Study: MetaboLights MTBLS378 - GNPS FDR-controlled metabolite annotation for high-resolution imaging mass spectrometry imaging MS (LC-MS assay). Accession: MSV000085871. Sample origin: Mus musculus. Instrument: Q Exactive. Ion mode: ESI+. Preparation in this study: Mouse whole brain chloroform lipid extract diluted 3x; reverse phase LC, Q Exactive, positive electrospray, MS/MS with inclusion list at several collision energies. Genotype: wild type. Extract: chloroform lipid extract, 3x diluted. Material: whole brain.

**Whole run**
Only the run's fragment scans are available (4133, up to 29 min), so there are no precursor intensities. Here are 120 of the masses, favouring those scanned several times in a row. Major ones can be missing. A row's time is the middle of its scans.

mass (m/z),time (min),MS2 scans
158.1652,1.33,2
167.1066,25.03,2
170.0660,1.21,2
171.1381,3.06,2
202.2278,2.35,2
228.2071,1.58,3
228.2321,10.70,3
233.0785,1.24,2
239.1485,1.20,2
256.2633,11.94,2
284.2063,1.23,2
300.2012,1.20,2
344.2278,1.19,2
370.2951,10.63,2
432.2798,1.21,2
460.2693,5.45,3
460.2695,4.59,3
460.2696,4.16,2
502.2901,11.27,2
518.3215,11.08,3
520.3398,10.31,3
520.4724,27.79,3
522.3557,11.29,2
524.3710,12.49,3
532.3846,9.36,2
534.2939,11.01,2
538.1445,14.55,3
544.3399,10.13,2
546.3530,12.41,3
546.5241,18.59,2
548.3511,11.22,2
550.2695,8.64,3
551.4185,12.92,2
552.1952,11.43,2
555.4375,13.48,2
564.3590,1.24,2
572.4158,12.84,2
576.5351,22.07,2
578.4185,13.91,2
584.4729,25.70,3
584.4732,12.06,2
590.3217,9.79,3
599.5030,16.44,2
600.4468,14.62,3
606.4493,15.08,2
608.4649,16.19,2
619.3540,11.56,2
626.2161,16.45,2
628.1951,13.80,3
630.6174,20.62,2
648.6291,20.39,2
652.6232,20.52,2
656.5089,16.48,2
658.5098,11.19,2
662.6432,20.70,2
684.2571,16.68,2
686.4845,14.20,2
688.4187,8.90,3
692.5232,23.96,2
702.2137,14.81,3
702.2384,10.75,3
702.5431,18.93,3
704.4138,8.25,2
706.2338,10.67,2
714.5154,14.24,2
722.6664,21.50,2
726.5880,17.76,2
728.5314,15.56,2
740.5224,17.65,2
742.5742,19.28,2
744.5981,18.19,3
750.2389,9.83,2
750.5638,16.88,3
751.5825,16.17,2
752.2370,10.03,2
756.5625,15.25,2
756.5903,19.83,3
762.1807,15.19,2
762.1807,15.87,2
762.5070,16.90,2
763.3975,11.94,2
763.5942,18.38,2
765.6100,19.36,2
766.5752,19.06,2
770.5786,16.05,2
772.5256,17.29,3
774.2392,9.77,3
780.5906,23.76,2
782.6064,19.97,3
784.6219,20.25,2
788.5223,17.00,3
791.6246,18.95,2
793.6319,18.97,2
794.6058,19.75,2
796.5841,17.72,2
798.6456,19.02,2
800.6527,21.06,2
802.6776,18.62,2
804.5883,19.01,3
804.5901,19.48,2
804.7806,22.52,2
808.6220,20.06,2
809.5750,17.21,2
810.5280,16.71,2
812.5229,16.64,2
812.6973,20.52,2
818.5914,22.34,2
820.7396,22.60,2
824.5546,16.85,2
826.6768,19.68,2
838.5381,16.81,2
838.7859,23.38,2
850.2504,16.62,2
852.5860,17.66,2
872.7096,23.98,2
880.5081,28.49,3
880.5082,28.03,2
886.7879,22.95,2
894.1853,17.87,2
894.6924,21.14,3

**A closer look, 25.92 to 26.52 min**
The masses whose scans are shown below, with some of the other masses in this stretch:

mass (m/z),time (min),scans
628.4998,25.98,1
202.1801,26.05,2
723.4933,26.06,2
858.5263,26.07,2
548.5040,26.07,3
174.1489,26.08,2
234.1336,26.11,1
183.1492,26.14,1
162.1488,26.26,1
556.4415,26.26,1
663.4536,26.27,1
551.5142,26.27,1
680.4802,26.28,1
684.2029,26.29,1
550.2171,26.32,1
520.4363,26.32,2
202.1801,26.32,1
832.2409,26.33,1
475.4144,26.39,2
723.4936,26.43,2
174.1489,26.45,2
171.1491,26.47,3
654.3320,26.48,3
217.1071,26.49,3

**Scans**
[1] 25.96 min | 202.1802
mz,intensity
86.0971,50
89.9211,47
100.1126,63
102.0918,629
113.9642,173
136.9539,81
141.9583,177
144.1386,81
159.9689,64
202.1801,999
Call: The ion is C11H24NO2+.
Ranked candidates: 18% Cyclohexyl isovalerate, CC(C)CC(=O)OC1CCCCC1 as [M+NH4]+; 4% 4-Hydroxy-1-(2-hydroxyethyl)-2,2,6,6-tetramethylpiperidine, CC1(C)CC(O)CC(C)(C)N1CCO as [M+H]+; 3% 2-Hexenyl 2-methylbutyrate, CCCC=CCOC(=O)C(C)CC as [M+NH4]+; 75% other
Fragment ions: 86.0971 C5H12N+; 100.1126 C6H14N+; 102.0918 C5H12NO+; 144.1386 C8H18NO+ loss of C3H6O; 202.1801 precursor

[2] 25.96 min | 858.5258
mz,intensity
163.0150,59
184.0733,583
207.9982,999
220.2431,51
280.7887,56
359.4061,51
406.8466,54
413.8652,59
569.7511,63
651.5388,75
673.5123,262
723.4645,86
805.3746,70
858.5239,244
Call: C46H78NNaO10P+; most likely C46H78NO10P as [M+Na]+. No structure assigned.
Fragment ions: 207.9982 C3H8NNaO6P+; 858.5239 precursor

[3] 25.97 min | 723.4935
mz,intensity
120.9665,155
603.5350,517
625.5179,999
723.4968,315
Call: C39H73NaO8P+; most likely C39H73O8P as [M+Na]+. No structure assigned. Class: Glycerophospholipids.
Fragment ions: 603.5350 C37H72NaO4+; 625.5179 C39H70NaO4+ loss of H3PO4; 723.4968 precursor

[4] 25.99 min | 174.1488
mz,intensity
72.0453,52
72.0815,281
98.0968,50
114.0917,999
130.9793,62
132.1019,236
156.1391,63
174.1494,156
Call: C9H20NO2+; most likely C9H19NO2 as [M+H]+. No structure assigned.
Ranked candidates for C9H19NO2 [M+H]+: 14% CC(=O)CC(C)NC(C)(C)CO (in silico); 86% other
Fragment ions: 72.0453 C3H6NO+; 72.0815 C4H10N+; 98.0968 C6H12N+ loss of C3H8O2; 114.0917 C6H12NO+ loss of C3H8O; 132.1019 C6H14NO2+ loss of C3H6; 156.1391 C9H18NO+ loss of H2O; 174.1494 precursor

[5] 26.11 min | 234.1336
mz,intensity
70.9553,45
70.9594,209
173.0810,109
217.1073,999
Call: The ion is C10H20NO5+.
Fragment ions: 173.0810 C8H13O4+ loss of C2H7NO; 217.1073 C10H17O5+ loss of NH3

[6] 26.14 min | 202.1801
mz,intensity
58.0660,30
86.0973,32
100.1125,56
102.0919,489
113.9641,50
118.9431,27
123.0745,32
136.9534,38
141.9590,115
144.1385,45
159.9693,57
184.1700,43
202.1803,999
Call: The ion is C11H24NO2+.
Ranked candidates: 18% Cyclohexyl isovalerate, CC(C)CC(=O)OC1CCCCC1 as [M+NH4]+; 4% 4-Hydroxy-1-(2-hydroxyethyl)-2,2,6,6-tetramethylpiperidine, CC1(C)CC(O)CC(C)(C)N1CCO as [M+H]+; 3% 2-Hexenyl 2-methylbutyrate, CCCC=CCOC(=O)C(C)CC as [M+NH4]+; 75% other
Fragment ions: 58.0660 C3H8N+; 86.0973 C5H12N+; 100.1125 C6H14N+; 102.0919 C5H12NO+; 144.1385 C8H18NO+ loss of C3H6O; 184.1700 C11H22NO+ loss of H2O; 202.1803 precursor

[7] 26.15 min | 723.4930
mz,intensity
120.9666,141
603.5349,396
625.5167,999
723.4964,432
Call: C39H73NaO8P+; most likely C39H73O8P as [M+Na]+. No structure assigned. Class: Glycerophospholipids.
Fragment ions: 603.5349 C37H72NaO4+; 625.5167 C39H70NaO4+ loss of H3PO4; 723.4964 precursor

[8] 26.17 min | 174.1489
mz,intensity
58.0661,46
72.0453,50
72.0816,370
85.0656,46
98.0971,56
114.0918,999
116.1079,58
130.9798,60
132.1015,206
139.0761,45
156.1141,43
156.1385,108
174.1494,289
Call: C9H20NO2+; most likely C9H19NO2 as [M+H]+. No structure assigned.
Ranked candidates for C9H19NO2 [M+H]+: 14% CC(=O)CC(C)NC(C)(C)CO (in silico); 86% other
Fragment ions: 58.0661 C3H8N+; 72.0453 C3H6NO+; 72.0816 C4H10N+; 85.0656 C5H9O+ loss of C4H11NO; 98.0971 C6H12N+ loss of C3H8O2; 114.0918 C6H12NO+ loss of C3H8O; 116.1079 C6H14NO+ loss of C3H6O; 132.1015 C6H14NO2+ loss of C3H6; 156.1385 C9H18NO+ loss of H2O; 174.1494 precursor

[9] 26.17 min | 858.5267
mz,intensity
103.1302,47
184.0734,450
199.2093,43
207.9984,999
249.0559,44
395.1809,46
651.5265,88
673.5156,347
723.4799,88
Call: C46H78NNaO10P+; most likely C46H78NO10P as [M+Na]+. No structure assigned.
Fragment ions: 207.9984 C3H8NNaO6P+; 249.0559 C16H9O3+

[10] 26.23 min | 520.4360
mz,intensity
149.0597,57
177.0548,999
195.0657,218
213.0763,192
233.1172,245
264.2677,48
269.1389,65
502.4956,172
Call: Ion formula probably C32H58NO4+. This spectrum alone may not be enough to confirm it.
Fragment ions: 149.0597 C9H9O2+; 177.0548 C10H9O3+; 195.0657 C10H11O4+; 233.1172 C14H17O3+; 264.2677 C18H34N+

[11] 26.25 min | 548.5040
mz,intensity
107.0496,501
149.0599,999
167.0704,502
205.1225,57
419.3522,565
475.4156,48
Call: [M+NH4]+ of C35H62O3; probably Irganox 1076, CCCCCCCCCCCCCCCCCCOC(=O)CCc1cc(C(C)(C)C)c(O)c(C(C)(C)C)c1 or a near isomer. Class: Fatty Acyls.
Fragment ions: 107.0496 C7H7O+; 149.0599 C9H9O2+; 167.0704 C9H11O3+; 205.1225 C13H17O2+; 419.3522 C27H47O3+; 475.4156 C31H55O3+ loss of C4H11N

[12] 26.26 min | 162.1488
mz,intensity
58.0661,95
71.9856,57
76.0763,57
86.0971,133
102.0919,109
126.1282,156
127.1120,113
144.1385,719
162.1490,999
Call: The ion is C8H20NO2+.
Fragment ions: 58.0661 C3H8N+; 76.0763 C3H10NO+ loss of C5H10O; 86.0971 C5H12N+ loss of C3H8O2; 102.0919 C5H12NO+ loss of C3H8O; 126.1282 C8H16N+ loss of 2 H2O; 127.1120 C8H15O+ loss of H2O + NH3; 144.1385 C8H18NO+ loss of H2O; 162.1490 precursor

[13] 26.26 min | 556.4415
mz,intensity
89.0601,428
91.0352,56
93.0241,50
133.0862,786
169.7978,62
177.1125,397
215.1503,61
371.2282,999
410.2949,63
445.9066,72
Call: [M+NH4]+ of C28H58O9; probably Octaethylene glycol monododecyl ether, CCCCCCCCCCCCOCCOCCOCCOCCOCCOCCOCCOCCO or a near isomer. Class: Organooxygen compounds.
Fragment ions: 89.0601 C4H9O2+; 133.0862 C6H13O3+; 177.1125 C8H17O4+; 371.2282 C16H35O9+

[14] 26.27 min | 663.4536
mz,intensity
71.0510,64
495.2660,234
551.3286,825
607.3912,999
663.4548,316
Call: [M+H]+ of C42H63O4P, probably Tris(2,4-di-tert-butylphenyl)phosphate, CC(C)(C)c1ccc(OP(=O)(Oc2ccc(C(C)(C)C)cc2C(C)(C)C)Oc2ccc(C(C)(C)C)cc2C(C)(C)C)c(C(C)(C)C)c1. Class: Organic phosphoric acids and derivatives.
Ranked candidates for C42H63O4P [M+H]+: 78% Tris(2,4-di-tert-butylphenyl)phosphate, CC(C)(C)c1ccc(OP(=O)(Oc2ccc(C(C)(C)C)cc2C(C)(C)C)Oc2ccc(C(C)(C)C)cc2C(C)(C)C)c(C(C)(C)C)c1; 22% other
Fragment ions: 495.2660 C30H40O4P+; 551.3286 C34H48O4P+; 607.3912 C38H56O4P+ loss of C4H8; 663.4548 precursor

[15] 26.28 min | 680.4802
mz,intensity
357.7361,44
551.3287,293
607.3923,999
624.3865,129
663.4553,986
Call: Tentatively Tris(2,4-di-tert-butylphenyl)phosphate, CC(C)(C)c1ccc(OP(=O)(Oc2ccc(C(C)(C)C)cc2C(C)(C)C)Oc2ccc(C(C)(C)C)cc2C(C)(C)C)c(C(C)(C)C)c1 (C42H63O4P, [M+NH4]+). This scan alone may not settle the call.
Ranked candidates for C42H63O4P [M+NH4]+: 67% Tris(2,4-di-tert-butylphenyl)phosphate, CC(C)(C)c1ccc(OP(=O)(Oc2ccc(C(C)(C)C)cc2C(C)(C)C)Oc2ccc(C(C)(C)C)cc2C(C)(C)C)c(C(C)(C)C)c1; 33% other
Fragment ions: 551.3287 C34H48O4P+; 607.3923 C38H56O4P+ loss of C4H11N; 663.4553 C42H64O4P+ loss of NH3

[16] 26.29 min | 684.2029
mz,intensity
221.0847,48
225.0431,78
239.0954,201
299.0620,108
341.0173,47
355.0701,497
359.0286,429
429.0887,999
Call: Reads as siloxane background ion.

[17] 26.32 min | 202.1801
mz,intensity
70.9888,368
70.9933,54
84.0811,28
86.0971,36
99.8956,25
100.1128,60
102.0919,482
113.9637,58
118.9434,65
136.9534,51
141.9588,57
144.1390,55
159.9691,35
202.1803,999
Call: C11H24NO2+; most likely C11H23NO2 as [M+H]+. No structure assigned.

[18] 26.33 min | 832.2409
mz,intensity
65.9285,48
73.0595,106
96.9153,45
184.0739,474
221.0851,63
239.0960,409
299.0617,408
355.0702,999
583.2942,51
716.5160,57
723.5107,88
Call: Reads as siloxane background ion.

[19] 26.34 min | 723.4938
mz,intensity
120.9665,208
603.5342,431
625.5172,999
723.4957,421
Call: C39H73NaO8P+; most likely C39H73O8P as [M+Na]+. No structure assigned. Class: Glycerophospholipids.
Fragment ions: 603.5342 C37H72NaO4+; 625.5172 C39H70NaO4+ loss of H3PO4; 723.4957 precursor

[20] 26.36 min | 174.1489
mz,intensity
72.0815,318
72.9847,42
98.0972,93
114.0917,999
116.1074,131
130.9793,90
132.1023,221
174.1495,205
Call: C9H20NO2+; most likely C9H19NO2 as [M+H]+. No structure assigned.
Ranked candidates for C9H19NO2 [M+H]+: 14% CC(=O)CC(C)NC(C)(C)CO (in silico); 86% other
Fragment ions: 72.0815 C4H10N+; 98.0972 C6H12N+ loss of C3H8O2; 114.0917 C6H12NO+ loss of C3H8O; 116.1074 C6H14NO+ loss of C3H6O; 132.1023 C6H14NO2+ loss of C3H6; 174.1495 precursor

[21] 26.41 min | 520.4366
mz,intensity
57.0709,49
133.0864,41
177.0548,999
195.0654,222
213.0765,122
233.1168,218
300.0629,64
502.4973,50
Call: C32H58NO4+; most likely C32H54O4 as [M+NH4]+. No structure assigned.
Fragment ions: 177.0548 C10H9O3+; 195.0654 C10H11O4+; 233.1168 C14H17O3+

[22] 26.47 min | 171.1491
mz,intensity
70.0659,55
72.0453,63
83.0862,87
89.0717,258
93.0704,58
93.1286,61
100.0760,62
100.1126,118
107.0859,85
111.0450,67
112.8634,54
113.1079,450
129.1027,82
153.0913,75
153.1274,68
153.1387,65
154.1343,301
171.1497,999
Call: C9H19N2O+; most likely C9H18N2O as [M+H]+. No structure assigned.
Fragment ions: 70.0659 C4H8N+; 72.0453 C3H6NO+ loss of C6H13N; 83.0862 C6H11+ loss of C3H8N2O; 89.0717 C3H9N2O+ loss of C6H10; 93.0704 C7H9+; 100.0760 C5H10NO+ loss of C4H9N; 100.1126 C6H14N+ loss of C3H5NO; 107.0859 C8H11+; 113.1079 C6H13N2+ loss of C3H6O; 129.1027 C6H13N2O+ loss of C3H6; 153.1387 C9H17N2+ loss of H2O; 171.1497 precursor

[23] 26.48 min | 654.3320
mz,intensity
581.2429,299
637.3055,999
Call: Ion formula probably C34H48N5O6S+.
Ranked candidates for C34H44N4O6S [M+NH4]+: 17% CN1CCOCCN(C)S(=O)(=O)NC(=O)c2ccc3c(C4CCCCC4)c(n(C4CCCC4)c3c2)-c2ccccc2OCC1=O; 83% other
Fragment ions: 581.2429 C30H37N4O6S+ loss of C4H11N; 637.3055 C34H45N4O6S+ loss of NH3

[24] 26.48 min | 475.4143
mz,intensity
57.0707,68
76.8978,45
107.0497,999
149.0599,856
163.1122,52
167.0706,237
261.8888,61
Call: [M+H]+ of C31H54O3; probably octadecyl 3-(3-tert-butyl-4-hydroxyphenyl)propanoate, CCCCCCCCCCCCCCCCCCOC(=O)CCc1ccc(O)c(C(C)(C)C)c1 or a near isomer. Class: Fatty Acyls.
Fragment ions: 57.0707 C4H9+; 107.0497 C7H7O+; 149.0599 C9H9O2+; 163.1122 C11H15O+; 167.0706 C9H11O3+

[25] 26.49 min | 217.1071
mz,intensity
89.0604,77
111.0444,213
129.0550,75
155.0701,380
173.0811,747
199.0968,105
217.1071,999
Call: Tentatively Lactone G (AA-DEG), O=C1CCCCC(=O)OCCOCCO1 (C10H16O5, [M+H]+). This scan alone may not settle the call.
Ranked candidates for C10H16O5 [M+H]+: 58% Lactone G (AA-DEG), O=C1CCCCC(=O)OCCOCCO1; 42% other
Fragment ions: 89.0604 C4H9O2+; 111.0444 C6H7O2+; 129.0550 C6H9O3+ loss of C4H8O2; 155.0701 C8H11O3+ loss of C2H6O2; 173.0811 C8H13O4+ loss of C2H4O; 199.0968 C10H15O4+ loss of H2O; 217.1071 precursor

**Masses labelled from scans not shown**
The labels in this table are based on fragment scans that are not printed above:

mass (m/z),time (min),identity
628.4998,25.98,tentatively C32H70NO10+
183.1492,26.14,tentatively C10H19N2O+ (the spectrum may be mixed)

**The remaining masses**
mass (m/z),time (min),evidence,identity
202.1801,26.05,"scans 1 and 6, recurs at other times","C11H24NO2+ (perhaps background, or a peak's tail)"
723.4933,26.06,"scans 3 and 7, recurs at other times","probably C39H73O8P [M+Na]+ (perhaps background, or a peak's tail)"
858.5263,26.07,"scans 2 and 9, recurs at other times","probably C46H78NO10P [M+Na]+ (perhaps background, or a peak's tail)"
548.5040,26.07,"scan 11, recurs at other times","likely Irganox 1076 or an isomer, C35H62O3 [M+NH4]+, usually a lab contaminant (perhaps background, or a peak's tail)"
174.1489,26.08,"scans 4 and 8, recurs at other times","probably C9H19NO2 [M+H]+ (perhaps background, or a peak's tail)"
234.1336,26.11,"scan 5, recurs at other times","C10H20NO5+ (perhaps background, or a peak's tail)"
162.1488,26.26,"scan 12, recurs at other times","C8H20NO2+ (perhaps background, or a peak's tail)"
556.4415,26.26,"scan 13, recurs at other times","likely Octaethylene glycol monododecyl ether or an isomer, C28H58O9 [M+NH4]+, usually a lab contaminant (perhaps background, or a peak's tail)"
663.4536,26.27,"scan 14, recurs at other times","likely Tris(2,4-di-tert-butylphenyl)phosphate, C42H63O4P [M+H]+, usually a lab contaminant (perhaps background, or a peak's tail)"
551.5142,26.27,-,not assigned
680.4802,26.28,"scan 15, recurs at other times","tentatively Tris(2,4-di-tert-butylphenyl)phosphate, C42H63O4P [M+NH4]+, usually a lab contaminant (perhaps background, or a peak's tail)"
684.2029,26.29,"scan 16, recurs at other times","probably a siloxane background ion (perhaps background, or a peak's tail)"
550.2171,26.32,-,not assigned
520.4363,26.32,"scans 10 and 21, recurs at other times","probably C32H54O4 [M+NH4]+ (perhaps background, or a peak's tail)"
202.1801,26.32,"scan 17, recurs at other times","probably C11H23NO2 [M+H]+ (perhaps background, or a peak's tail)"
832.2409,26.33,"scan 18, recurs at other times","probably a siloxane background ion (perhaps background, or a peak's tail)"
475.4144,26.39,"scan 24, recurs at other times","likely octadecyl 3-(3-tert-butyl-4-hydroxyphenyl)propanoate or an isomer, C31H54O3 [M+H]+, usually a lab contaminant (perhaps background, or a peak's tail)"
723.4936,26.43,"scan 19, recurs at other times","probably C39H73O8P [M+Na]+ (perhaps background, or a peak's tail)"
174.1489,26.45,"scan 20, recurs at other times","probably C9H19NO2 [M+H]+ (perhaps background, or a peak's tail)"
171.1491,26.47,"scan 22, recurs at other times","probably C9H18N2O [M+H]+ (perhaps background, or a peak's tail)"
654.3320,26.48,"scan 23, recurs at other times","tentatively C34H48N5O6S+ (perhaps background, or a peak's tail)"
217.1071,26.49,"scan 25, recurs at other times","tentatively Lactone G (AA-DEG), C10H16O5 [M+H]+, usually a lab contaminant (perhaps background, or a peak's tail)"